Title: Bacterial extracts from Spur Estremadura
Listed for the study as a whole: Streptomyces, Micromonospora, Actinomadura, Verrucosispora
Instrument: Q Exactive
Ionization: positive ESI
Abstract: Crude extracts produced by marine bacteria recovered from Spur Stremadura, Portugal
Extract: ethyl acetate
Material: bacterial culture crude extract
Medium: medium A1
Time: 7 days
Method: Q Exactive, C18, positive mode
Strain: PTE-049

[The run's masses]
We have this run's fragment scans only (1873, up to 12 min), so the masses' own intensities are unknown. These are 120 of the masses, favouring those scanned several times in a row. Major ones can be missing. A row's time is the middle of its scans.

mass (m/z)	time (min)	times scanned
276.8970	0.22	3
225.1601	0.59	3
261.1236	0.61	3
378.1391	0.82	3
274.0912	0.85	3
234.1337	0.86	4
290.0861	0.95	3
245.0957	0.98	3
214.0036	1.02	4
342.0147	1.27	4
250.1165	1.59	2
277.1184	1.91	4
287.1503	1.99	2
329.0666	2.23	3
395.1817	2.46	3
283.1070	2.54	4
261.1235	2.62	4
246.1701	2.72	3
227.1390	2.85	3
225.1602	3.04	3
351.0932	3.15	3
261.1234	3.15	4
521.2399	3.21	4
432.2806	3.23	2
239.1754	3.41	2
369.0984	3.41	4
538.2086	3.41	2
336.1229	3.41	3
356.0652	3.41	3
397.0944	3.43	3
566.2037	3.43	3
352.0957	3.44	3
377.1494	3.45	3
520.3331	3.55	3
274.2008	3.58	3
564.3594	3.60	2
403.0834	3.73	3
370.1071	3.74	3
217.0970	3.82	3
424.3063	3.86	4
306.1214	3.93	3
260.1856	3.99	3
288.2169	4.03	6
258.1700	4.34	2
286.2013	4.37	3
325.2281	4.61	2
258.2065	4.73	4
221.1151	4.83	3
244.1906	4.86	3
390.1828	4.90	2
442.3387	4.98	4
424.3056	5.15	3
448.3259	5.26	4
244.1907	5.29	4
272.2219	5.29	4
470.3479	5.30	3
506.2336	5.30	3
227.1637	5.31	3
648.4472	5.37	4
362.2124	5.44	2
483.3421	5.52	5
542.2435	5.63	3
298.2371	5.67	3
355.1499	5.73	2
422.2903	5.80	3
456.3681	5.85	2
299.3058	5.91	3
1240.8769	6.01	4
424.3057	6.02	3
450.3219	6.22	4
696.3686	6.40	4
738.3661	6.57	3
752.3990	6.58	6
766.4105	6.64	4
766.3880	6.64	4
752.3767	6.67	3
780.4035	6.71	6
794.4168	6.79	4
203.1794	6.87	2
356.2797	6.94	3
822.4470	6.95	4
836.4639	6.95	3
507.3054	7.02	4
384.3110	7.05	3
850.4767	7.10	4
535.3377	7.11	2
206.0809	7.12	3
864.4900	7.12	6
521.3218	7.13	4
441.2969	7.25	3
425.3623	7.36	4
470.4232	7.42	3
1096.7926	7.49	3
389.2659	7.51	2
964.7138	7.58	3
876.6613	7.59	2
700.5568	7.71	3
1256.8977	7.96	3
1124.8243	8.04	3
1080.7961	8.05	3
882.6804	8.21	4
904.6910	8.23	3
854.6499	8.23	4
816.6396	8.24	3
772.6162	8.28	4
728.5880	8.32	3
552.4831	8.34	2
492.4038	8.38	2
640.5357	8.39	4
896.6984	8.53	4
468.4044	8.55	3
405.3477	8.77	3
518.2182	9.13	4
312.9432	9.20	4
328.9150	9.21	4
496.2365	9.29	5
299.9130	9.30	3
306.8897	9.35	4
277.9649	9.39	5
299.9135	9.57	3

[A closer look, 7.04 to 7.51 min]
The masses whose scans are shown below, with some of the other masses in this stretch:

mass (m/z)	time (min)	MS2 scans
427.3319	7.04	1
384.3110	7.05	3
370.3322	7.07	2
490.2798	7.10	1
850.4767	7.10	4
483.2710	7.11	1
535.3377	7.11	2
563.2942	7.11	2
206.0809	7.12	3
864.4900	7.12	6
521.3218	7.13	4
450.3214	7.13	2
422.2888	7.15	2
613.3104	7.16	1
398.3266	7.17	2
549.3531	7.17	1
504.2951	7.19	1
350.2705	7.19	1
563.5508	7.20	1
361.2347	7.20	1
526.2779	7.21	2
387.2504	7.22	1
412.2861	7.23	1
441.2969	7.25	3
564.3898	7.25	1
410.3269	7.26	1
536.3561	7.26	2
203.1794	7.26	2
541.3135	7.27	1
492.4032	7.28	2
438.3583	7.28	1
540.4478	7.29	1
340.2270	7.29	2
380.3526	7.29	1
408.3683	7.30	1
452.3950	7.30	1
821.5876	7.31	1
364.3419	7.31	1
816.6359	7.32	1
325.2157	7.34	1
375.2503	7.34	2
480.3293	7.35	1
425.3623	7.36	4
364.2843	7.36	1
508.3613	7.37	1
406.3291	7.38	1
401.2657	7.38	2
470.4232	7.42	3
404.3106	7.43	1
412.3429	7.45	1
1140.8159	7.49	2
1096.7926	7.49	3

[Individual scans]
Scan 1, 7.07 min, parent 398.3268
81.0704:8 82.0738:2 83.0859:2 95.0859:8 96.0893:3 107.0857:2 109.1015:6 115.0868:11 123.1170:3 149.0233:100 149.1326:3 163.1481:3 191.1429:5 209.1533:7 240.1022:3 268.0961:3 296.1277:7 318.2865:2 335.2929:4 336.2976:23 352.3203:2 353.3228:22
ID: Best ion formula, uncertain: C23H44NO4+.

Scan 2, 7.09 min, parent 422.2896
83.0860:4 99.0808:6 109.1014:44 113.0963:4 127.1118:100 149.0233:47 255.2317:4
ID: Best ion formula, uncertain: C24H40NO5+. (p = 0.86).
Peak assignments:
  m/z 99.0808 C6H11O+
  m/z 109.1014 C8H13+
  m/z 127.1118 C8H15O+
  m/z 149.0233 C8H5O3+
  m/z 255.2317 C16H31O2+ loss of C8H9NO3

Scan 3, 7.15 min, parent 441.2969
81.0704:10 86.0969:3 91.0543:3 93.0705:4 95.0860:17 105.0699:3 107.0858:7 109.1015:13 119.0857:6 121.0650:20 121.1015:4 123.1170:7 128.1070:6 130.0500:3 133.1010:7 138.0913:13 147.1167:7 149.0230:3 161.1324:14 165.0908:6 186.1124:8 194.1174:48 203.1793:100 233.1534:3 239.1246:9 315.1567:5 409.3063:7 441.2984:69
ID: Best ion formula, uncertain: C26H42NaO4+. A better scan would help confirm this. (p = 0.65).
Peak assignments:
  m/z 81.0704 C6H9+
  m/z 95.0860 C7H11+
  m/z 107.0858 C8H11+
  m/z 109.1015 C8H13+
  m/z 119.0857 C9H11+
  m/z 121.0650 C8H9O+
  m/z 121.1015 C9H13+
  m/z 123.1170 C9H15+
  m/z 133.1010 C10H13+
  m/z 147.1167 C11H15+
  m/z 161.1324 C12H17+
  m/z 165.0908 C10H13O2+
  m/z 203.1793 C15H23+
  m/z 239.1246 C11H20NaO4+
  m/z 315.1567 C17H24NaO4+ loss of C9H18
  m/z 441.2984 C26H42NaO4+ (precursor)

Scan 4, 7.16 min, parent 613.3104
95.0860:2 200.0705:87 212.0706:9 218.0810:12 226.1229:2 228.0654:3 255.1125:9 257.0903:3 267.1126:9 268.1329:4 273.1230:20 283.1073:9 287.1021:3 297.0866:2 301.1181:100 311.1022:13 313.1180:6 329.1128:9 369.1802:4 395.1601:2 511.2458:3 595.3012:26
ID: Tentatively CCCC1CC(OC)CC(C)CC2CC(OC(=O)C=CCCc3coc(C=CCNC(=O)OC)n3)CC(CC(=O)O1)O2 (C31H46N2O9, [M+Na]+). This ion alone may not settle the call. (p = 0.51).
Peak assignments:
  m/z 200.0705 C12H10NO2+
  m/z 212.0706 C13H10NO2+
  m/z 218.0810 C12H12NO3+
  m/z 255.1125 C15H15N2O2+
  m/z 267.1126 C16H15N2O2+
  m/z 273.1230 C15H17N2O3+
  m/z 283.1073 C16H15N2O3+
  m/z 301.1181 C16H17N2O4+
  m/z 311.1022 C17H15N2O4+
  m/z 313.1180 C17H17N2O4+
  m/z 329.1128 C17H17N2O5+
  m/z 595.3012 C31H44N2NaO8+ loss of H2O

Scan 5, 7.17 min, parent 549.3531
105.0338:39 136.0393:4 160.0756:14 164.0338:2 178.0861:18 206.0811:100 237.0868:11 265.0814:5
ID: Best ion formula, uncertain: C30H49N2O7+. (p = 0.51).
Peak assignments:
  m/z 105.0338 C7H5O+
  m/z 136.0393 C7H6NO2+
  m/z 160.0756 C10H10NO+
  m/z 178.0861 C10H12NO2+
  m/z 206.0811 C11H12NO3+
  m/z 237.0868 C11H13N2O4+
  m/z 265.0814 C12H13N2O5+

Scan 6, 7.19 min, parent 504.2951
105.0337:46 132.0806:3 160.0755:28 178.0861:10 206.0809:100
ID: Best ion formula, uncertain: C28H42NO7+. (p = 0.87).
Peak assignments:
  m/z 105.0337 C7H5O+
  m/z 160.0755 C10H10NO+
  m/z 178.0861 C10H12NO2+
  m/z 206.0809 C11H12NO3+
Candidates for C28H41NO7 [M+H]+, with the chance of each:
  CCCCCCC1C(=O)OC(C)C(NC(=O)c2ccccc2)C(=O)OCC(C)C1OC(=O)C(C)CC: 0.11
  CCCCCCCC1C(=O)OC(C)C(NC(=O)c2ccccc2)C(=O)OC(C)C1OC(=O)C(C)CC (in silico): 0.05
  not listed: 0.84

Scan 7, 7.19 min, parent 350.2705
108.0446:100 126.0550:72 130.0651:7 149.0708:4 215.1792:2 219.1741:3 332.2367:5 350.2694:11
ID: Ion C21H36NO3+, likely [M+H]+ of C21H35NO3; structure open. (p = 0.87).
Peak assignments:
  m/z 108.0446 C6H6NO+
  m/z 126.0550 C6H8NO2+
  m/z 130.0651 C9H8N+
  m/z 350.2694 C21H36NO3+ (precursor)
Candidates for C21H35NO3 [M+H]+, with the chance of each:
  N-(3,4-dihydroxyphenyl)-13-methyltetradecanamide, CC(C)CCCCCCCCCCCC(=O)Nc1ccc(O)c(O)c1: 0.12
  not listed: 0.88

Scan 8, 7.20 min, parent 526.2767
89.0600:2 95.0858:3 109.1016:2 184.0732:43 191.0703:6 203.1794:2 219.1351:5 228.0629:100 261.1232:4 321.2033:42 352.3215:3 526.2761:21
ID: Candidate ion formulas, none certain: C28H41NNaO7+, score 0.11. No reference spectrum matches.

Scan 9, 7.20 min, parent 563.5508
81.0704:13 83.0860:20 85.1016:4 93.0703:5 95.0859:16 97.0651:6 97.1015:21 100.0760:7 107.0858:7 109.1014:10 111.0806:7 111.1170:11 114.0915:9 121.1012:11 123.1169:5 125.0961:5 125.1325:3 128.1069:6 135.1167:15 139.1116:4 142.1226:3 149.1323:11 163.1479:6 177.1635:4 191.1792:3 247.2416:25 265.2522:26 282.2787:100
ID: The ion is C36H71N2O2+. (p = 1.00). Class: Fatty Acyls.
Peak assignments:
  m/z 81.0704 C6H9+
  m/z 83.0860 C6H11+
  m/z 93.0703 C7H9+
  m/z 95.0859 C7H11+
  m/z 97.0651 C6H9O+
  m/z 97.1015 C7H13+
  m/z 100.0760 C5H10NO+
  m/z 107.0858 C8H11+
  m/z 109.1014 C8H13+
  m/z 111.0806 C7H11O+
  m/z 111.1170 C8H15+
  m/z 114.0915 C6H12NO+
  m/z 121.1012 C9H13+
  m/z 123.1169 C9H15+
  m/z 125.0961 C8H13O+
  m/z 128.1069 C7H14NO+
  m/z 135.1167 C10H15+
  m/z 139.1116 C9H15O+
  m/z 149.1323 C11H17+
  m/z 163.1479 C12H19+
  m/z 177.1635 C13H21+
  m/z 247.2416 C18H31+
  m/z 265.2522 C18H33O+
  m/z 282.2787 C18H36NO+

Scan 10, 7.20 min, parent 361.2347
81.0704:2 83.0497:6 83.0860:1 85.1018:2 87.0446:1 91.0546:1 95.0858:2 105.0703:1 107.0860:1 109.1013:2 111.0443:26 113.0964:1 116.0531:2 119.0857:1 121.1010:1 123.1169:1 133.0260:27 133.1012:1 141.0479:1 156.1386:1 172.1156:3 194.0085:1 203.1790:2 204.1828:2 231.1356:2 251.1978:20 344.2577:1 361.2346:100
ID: Ion C20H34NaO4+, likely [M+Na]+ of C20H34O4; structure open. (p = 0.96).
Peak assignments:
  m/z 81.0704 C6H9+
  m/z 83.0497 C5H7O+
  m/z 85.1018 C6H13+
  m/z 87.0446 C4H7O2+
  m/z 91.0546 C7H7+
  m/z 95.0858 C7H11+
  m/z 105.0703 C8H9+
  m/z 109.1013 C8H13+
  m/z 111.0443 C6H7O2+
  m/z 119.0857 C9H11+
  m/z 121.1010 C9H13+
  m/z 133.0260 C6H6NaO2+
  m/z 203.1790 C15H23+ loss of C5H11NaO4
  m/z 231.1356 C13H20NaO2+ loss of C7H14O2
  m/z 251.1978 C14H28NaO2+ loss of C6H6O2
  m/z 361.2346 C20H34NaO4+ (precursor)
Candidates for C20H34O4 [M+Na]+, with the chance of each:
  CCCCCCCCCCCCCC(=O)OCc1ccc(CO)o1 (in silico): 0.11
  not listed: 0.89

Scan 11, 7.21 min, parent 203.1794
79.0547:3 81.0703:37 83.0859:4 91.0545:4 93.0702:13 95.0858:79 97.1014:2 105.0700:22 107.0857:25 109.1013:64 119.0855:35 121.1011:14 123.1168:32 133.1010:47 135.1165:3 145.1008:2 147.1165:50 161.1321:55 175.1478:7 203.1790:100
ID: The ion is C15H23+. (p = 1.00).
Peak assignments:
  m/z 79.0547 C6H7+ loss of C9H16
  m/z 81.0703 C6H9+ loss of C9H14
  m/z 83.0859 C6H11+ loss of C9H12
  m/z 91.0545 C7H7+ loss of C8H16
  m/z 93.0702 C7H9+ loss of C8H14
  m/z 95.0858 C7H11+ loss of C8H12
  m/z 105.0700 C8H9+ loss of C7H14
  m/z 107.0857 C8H11+ loss of C7H12
  m/z 109.1013 C8H13+ loss of C7H10
  m/z 119.0855 C9H11+ loss of C6H12
  m/z 121.1011 C9H13+ loss of C6H10
  m/z 123.1168 C9H15+ loss of C6H8
  m/z 133.1010 C10H13+ loss of C5H10
  m/z 135.1165 C10H15+ loss of C5H8
  m/z 147.1165 C11H15+ loss of C4H8
  m/z 161.1321 C12H17+ loss of C3H6
  m/z 175.1478 C13H19+ loss of C2H4
  m/z 203.1790 C15H23+ (precursor)

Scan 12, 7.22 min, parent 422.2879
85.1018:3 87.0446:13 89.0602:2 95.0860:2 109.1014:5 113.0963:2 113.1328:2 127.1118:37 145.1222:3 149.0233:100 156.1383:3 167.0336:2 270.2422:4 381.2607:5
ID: Best ion formula, uncertain: C24H40NO5+. (p = 0.86).
Peak assignments:
  m/z 87.0446 C4H7O2+
  m/z 109.1014 C8H13+
  m/z 127.1118 C8H15O+
  m/z 149.0233 C8H5O3+
  m/z 270.2422 C16H32NO2+ loss of C8H8O3

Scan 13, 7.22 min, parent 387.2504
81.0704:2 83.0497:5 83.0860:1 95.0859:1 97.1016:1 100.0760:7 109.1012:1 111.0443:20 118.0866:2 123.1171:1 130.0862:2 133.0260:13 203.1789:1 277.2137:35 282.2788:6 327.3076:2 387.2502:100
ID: Ion C22H36NaO4+, likely [M+Na]+ of C22H36O4; structure open. (p = 0.87).
Peak assignments:
  m/z 81.0704 C6H9+
  m/z 83.0497 C5H7O+
  m/z 111.0443 C6H7O2+
  m/z 133.0260 C6H6NaO2+
  m/z 277.2137 C16H30NaO2+ loss of C6H6O2
  m/z 387.2502 C22H36NaO4+ (precursor)
Candidates for C22H36O4 [M+Na]+, with the chance of each:
  CCCCCCC=CCCCCCCCC(=O)OCc1ccc(CO)o1 (in silico): 0.18
  not listed: 0.82

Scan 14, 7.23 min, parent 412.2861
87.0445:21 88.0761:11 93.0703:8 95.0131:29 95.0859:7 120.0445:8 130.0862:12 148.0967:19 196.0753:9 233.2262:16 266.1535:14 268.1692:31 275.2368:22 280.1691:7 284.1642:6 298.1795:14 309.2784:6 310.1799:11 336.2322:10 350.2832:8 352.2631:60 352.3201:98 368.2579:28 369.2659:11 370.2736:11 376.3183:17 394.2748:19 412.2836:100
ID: Best ion formula, uncertain: C26H38NO3+. This spectrum alone may not be enough to confirm it. (p = 0.59).
Peak assignments:
  m/z 87.0445 C4H7O2+
  m/z 88.0761 C4H10NO+
  m/z 93.0703 C7H9+
  m/z 95.0131 C5H3O2+
  m/z 95.0859 C7H11+
  m/z 120.0445 C7H6NO+
  m/z 130.0862 C6H12NO2+
  m/z 148.0967 C6H14NO3+
  m/z 196.0753 C13H10NO+
  m/z 233.2262 C17H29+ loss of C9H9NO3
  m/z 266.1535 C18H20NO+ loss of C8H18O2
  m/z 268.1692 C18H22NO+ loss of C8H16O2
  m/z 275.2368 C19H31O+ loss of C7H7NO2
  m/z 280.1691 C19H22NO+ loss of C7H16O2
  m/z 284.1642 C18H22NO2+ loss of C8H16O
  m/z 298.1795 C19H24NO2+ loss of C7H14O
  m/z 310.1799 C20H24NO2+ loss of C6H14O
  m/z 336.2322 C23H30NO+ loss of C3H8O2
  m/z 350.2832 C25H36N+ loss of CH2O3
  m/z 352.2631 C24H34NO+ loss of C2H4O2
  m/z 368.2579 C24H34NO2+ loss of C2H4O
  m/z 369.2659 C24H35NO2+•
  m/z 370.2736 C24H36NO2+ loss of C2H2O
  m/z 394.2748 C26H36NO2+ loss of H2O
  m/z 412.2836 C26H38NO3+ (precursor)

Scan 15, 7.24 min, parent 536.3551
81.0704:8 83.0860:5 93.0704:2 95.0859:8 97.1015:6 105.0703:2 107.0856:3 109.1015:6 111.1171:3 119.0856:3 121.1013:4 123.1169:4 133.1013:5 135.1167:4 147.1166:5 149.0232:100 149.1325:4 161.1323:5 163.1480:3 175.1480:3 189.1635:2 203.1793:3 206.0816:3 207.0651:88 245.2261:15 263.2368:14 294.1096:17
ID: Ion C30H50NO7+, likely [M+NH4]+ of C30H46O7; structure open. (p = 0.92).
Peak assignments:
  m/z 81.0704 C6H9+
  m/z 83.0860 C6H11+
  m/z 95.0859 C7H11+
  m/z 97.1015 C7H13+
  m/z 109.1015 C8H13+
  m/z 121.1013 C9H13+
  m/z 133.1013 C10H13+
  m/z 147.1166 C11H15+
  m/z 149.0232 C8H5O3+
  m/z 149.1325 C11H17+
  m/z 161.1323 C12H17+
  m/z 207.0651 C11H11O4+
  m/z 245.2261 C18H29+
  m/z 263.2368 C18H31O+
  m/z 294.1096 C15H18O6+•

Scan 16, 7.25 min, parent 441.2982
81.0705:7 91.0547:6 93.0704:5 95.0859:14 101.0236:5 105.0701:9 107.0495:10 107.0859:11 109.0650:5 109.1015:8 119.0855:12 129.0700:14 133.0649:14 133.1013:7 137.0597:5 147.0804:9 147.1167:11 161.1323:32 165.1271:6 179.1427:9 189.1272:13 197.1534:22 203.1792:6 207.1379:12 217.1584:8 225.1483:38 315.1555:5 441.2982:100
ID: Best ion formula, uncertain: C28H41O4+. This ion alone may not settle the call. (p = 0.81).
Peak assignments:
  m/z 81.0705 C6H9+
  m/z 91.0547 C7H7+
  m/z 93.0704 C7H9+
  m/z 95.0859 C7H11+
  m/z 101.0236 C4H5O3+
  m/z 105.0701 C8H9+
  m/z 107.0495 C7H7O+
  m/z 107.0859 C8H11+
  m/z 109.0650 C7H9O+
  m/z 109.1015 C8H13+
  m/z 119.0855 C9H11+
  m/z 129.0700 C10H9+
  m/z 133.0649 C9H9O+
  m/z 133.1013 C10H13+
  m/z 137.0597 C8H9O2+
  m/z 147.0804 C10H11O+
  m/z 147.1167 C11H15+
  m/z 161.1323 C12H17+
  m/z 165.1271 C11H17O+
  m/z 179.1427 C12H19O+
  m/z 189.1272 C13H17O+
  m/z 197.1534 C12H21O2+
  m/z 203.1792 C15H23+
  m/z 207.1379 C13H19O2+
  m/z 217.1584 C15H21O+
  m/z 225.1483 C13H21O3+
  m/z 441.2982 C28H41O4+ (precursor)

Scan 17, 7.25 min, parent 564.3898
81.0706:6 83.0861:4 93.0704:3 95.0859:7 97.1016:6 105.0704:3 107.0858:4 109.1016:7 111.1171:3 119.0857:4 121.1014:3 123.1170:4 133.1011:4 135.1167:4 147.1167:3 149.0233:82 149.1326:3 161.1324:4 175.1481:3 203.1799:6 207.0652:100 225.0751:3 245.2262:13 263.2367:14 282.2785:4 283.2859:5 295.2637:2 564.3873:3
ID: Best ion formula, uncertain: C32H54NO7+. (p = 0.63).
Peak assignments:
  m/z 81.0706 C6H9+
  m/z 83.0861 C6H11+
  m/z 95.0859 C7H11+
  m/z 97.1016 C7H13+
  m/z 109.1016 C8H13+
  m/z 135.1167 C10H15+
  m/z 149.0233 C8H5O3+
  m/z 161.1324 C12H17+
  m/z 203.1799 C15H23+
  m/z 207.0652 C11H11O4+
  m/z 245.2262 C18H29+
  m/z 263.2367 C18H31O+
  m/z 282.2785 C18H36NO+
  m/z 564.3873 C32H54NO7+ (precursor)

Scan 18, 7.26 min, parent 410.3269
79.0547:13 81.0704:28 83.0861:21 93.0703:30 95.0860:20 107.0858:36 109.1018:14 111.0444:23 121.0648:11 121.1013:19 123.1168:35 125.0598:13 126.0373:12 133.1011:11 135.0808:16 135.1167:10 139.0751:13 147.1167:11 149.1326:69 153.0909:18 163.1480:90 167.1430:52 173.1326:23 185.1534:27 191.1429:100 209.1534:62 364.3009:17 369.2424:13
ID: The ion is C24H44NO4+. (p = 0.99).
Peak assignments:
  m/z 79.0547 C6H7+
  m/z 81.0704 C6H9+
  m/z 83.0861 C6H11+
  m/z 93.0703 C7H9+
  m/z 95.0860 C7H11+
  m/z 107.0858 C8H11+
  m/z 109.1018 C8H13+
  m/z 111.0444 C6H7O2+
  m/z 121.0648 C8H9O+
  m/z 121.1013 C9H13+
  m/z 123.1168 C9H15+
  m/z 125.0598 C7H9O2+
  m/z 133.1011 C10H13+
  m/z 135.0808 C9H11O+
  m/z 135.1167 C10H15+
  m/z 139.0751 C8H11O2+
  m/z 147.1167 C11H15+
  m/z 149.1326 C11H17+
  m/z 153.0909 C9H13O2+
  m/z 163.1480 C12H19+
  m/z 167.1430 C11H19O+
  m/z 173.1326 C13H17+
  m/z 185.1534 C11H21O2+
  m/z 191.1429 C13H19O+
  m/z 209.1534 C13H21O2+

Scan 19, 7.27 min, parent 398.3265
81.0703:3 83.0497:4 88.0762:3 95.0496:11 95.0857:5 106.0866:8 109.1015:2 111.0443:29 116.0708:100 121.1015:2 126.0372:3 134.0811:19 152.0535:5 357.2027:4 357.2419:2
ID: The ion is C23H44NO4+. (p = 0.99).
Peak assignments:
  m/z 83.0497 C5H7O+
  m/z 95.0496 C6H7O+
  m/z 95.0857 C7H11+
  m/z 106.0866 C4H12NO2+
  m/z 111.0443 C6H7O2+
  m/z 116.0708 C5H10NO2+
  m/z 134.0811 C5H12NO3+

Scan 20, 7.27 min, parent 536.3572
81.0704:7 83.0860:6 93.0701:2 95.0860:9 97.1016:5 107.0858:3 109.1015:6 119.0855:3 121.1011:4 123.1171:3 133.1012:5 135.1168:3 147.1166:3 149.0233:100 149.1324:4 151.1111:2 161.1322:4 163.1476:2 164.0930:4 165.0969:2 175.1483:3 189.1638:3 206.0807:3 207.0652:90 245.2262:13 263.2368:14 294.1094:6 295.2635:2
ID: Ion C30H50NO7+, likely [M+NH4]+ of C30H46O7; structure open. (p = 0.92).
Peak assignments:
  m/z 81.0704 C6H9+
  m/z 83.0860 C6H11+
  m/z 95.0860 C7H11+
  m/z 97.1016 C7H13+
  m/z 109.1015 C8H13+
  m/z 121.1011 C9H13+
  m/z 133.1012 C10H13+
  m/z 149.0233 C8H5O3+
  m/z 161.1322 C12H17+
  m/z 207.0652 C11H11O4+
  m/z 245.2262 C18H29+
  m/z 263.2368 C18H31O+

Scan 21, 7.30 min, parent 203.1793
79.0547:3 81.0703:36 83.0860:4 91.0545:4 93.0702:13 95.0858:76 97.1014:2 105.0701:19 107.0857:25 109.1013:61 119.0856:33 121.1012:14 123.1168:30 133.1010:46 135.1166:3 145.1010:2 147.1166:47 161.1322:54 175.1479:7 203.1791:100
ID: The ion is C15H23+. (p = 1.00).
Peak assignments:
  m/z 79.0547 C6H7+ loss of C9H16
  m/z 81.0703 C6H9+ loss of C9H14
  m/z 83.0860 C6H11+ loss of C9H12
  m/z 91.0545 C7H7+ loss of C8H16
  m/z 93.0702 C7H9+ loss of C8H14
  m/z 95.0858 C7H11+ loss of C8H12
  m/z 105.0701 C8H9+ loss of C7H14
  m/z 107.0857 C8H11+ loss of C7H12
  m/z 109.1013 C8H13+ loss of C7H10
  m/z 119.0856 C9H11+ loss of C6H12
  m/z 121.1012 C9H13+ loss of C6H10
  m/z 123.1168 C9H15+ loss of C6H8
  m/z 133.1010 C10H13+ loss of C5H10
  m/z 135.1166 C10H15+ loss of C5H8
  m/z 147.1166 C11H15+ loss of C4H8
  m/z 161.1322 C12H17+ loss of C3H6
  m/z 175.1479 C13H19+ loss of C2H4
  m/z 203.1791 C15H23+ (precursor)

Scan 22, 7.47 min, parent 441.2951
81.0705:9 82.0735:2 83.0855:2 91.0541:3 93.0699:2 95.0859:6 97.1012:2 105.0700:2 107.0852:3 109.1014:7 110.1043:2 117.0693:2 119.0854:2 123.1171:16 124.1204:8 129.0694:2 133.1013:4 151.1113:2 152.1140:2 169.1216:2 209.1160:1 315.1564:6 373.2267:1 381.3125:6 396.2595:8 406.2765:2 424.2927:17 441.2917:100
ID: Low-mass fragments fit 133.1013 C10H13+, 129.0694 C10H9+, 123.1171 C9H15+, 119.0854 C9H11+, 117.0693 C9H9+, 109.1014 C8H13+, 107.0852 C8H11+, 105.0700 C8H9+, 97.1012 C7H13+, 95.0859 C7H11+, 93.0699 C7H9+, 91.0541 C7H7+, 83.0855 C6H11+, 81.0705 C6H9+. Candidate ion formulas, none certain: C23H41N2O6+, score 0.35. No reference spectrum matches.

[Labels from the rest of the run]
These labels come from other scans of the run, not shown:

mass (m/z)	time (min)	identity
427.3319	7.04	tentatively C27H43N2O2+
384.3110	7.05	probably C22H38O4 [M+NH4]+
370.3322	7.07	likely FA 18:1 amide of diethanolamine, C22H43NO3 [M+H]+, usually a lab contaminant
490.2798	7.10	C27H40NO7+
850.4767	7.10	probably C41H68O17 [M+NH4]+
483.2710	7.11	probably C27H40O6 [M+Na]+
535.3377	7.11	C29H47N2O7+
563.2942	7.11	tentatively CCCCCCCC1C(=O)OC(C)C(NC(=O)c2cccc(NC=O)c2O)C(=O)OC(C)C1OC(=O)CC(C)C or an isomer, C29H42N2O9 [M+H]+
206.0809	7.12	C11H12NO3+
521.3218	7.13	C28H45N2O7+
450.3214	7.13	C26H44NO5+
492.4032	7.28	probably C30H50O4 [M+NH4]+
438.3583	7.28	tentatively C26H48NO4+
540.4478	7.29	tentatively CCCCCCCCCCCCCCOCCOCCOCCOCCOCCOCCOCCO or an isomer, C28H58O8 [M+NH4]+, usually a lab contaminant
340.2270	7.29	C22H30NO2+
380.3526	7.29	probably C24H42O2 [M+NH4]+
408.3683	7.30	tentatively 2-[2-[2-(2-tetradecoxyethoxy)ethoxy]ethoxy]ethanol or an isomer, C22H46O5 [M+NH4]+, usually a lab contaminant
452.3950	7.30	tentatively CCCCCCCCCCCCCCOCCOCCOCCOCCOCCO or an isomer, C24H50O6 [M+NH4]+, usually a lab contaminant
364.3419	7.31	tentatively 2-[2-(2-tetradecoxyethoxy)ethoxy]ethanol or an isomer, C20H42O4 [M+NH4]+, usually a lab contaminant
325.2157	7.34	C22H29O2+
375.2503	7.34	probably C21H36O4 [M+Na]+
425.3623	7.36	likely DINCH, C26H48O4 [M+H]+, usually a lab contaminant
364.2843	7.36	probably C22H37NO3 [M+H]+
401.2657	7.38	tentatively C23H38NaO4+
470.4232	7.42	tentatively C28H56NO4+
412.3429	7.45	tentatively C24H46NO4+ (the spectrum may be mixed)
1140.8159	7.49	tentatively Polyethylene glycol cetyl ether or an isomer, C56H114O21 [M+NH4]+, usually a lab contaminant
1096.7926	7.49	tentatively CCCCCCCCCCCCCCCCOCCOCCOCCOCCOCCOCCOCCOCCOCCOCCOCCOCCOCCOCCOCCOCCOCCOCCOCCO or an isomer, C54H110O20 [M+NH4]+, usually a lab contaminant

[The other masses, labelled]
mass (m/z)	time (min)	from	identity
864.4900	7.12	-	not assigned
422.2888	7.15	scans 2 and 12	tentatively C24H40NO5+
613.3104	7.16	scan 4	tentatively CCCC1CC(OC)CC(C)CC2CC(OC(=O)C=CCCc3coc(C=CCNC(=O)OC)n3)CC(CC(=O)O1)O2, C31H46N2O9 [M+Na]+
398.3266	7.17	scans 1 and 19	tentatively C23H44NO4+
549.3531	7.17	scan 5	tentatively C30H49N2O7+
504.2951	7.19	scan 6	tentatively C28H42NO7+
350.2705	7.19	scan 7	probably C21H35NO3 [M+H]+
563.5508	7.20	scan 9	C36H71N2O2+
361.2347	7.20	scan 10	probably C20H34O4 [M+Na]+
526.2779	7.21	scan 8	not assigned
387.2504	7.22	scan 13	probably C22H36O4 [M+Na]+
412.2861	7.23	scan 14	tentatively C26H38NO3+
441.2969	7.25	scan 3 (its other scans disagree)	tentatively C26H42NaO4+
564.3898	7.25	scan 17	tentatively C32H54NO7+
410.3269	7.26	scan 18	C24H44NO4+
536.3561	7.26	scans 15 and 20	probably C30H46O7 [M+NH4]+
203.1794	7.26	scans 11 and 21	C15H23+
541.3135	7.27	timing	probably [M+Na]+ of the molecule that gives 536.3561 (C30H46O7)
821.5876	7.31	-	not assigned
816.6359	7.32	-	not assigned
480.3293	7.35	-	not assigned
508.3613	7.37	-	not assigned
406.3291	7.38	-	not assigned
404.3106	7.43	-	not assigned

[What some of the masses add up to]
- At 7.26 min, 2 masses probably come from one molecule, C30H46O7: 536.3561 [M+NH4]+ and 541.3135 [M+Na]+.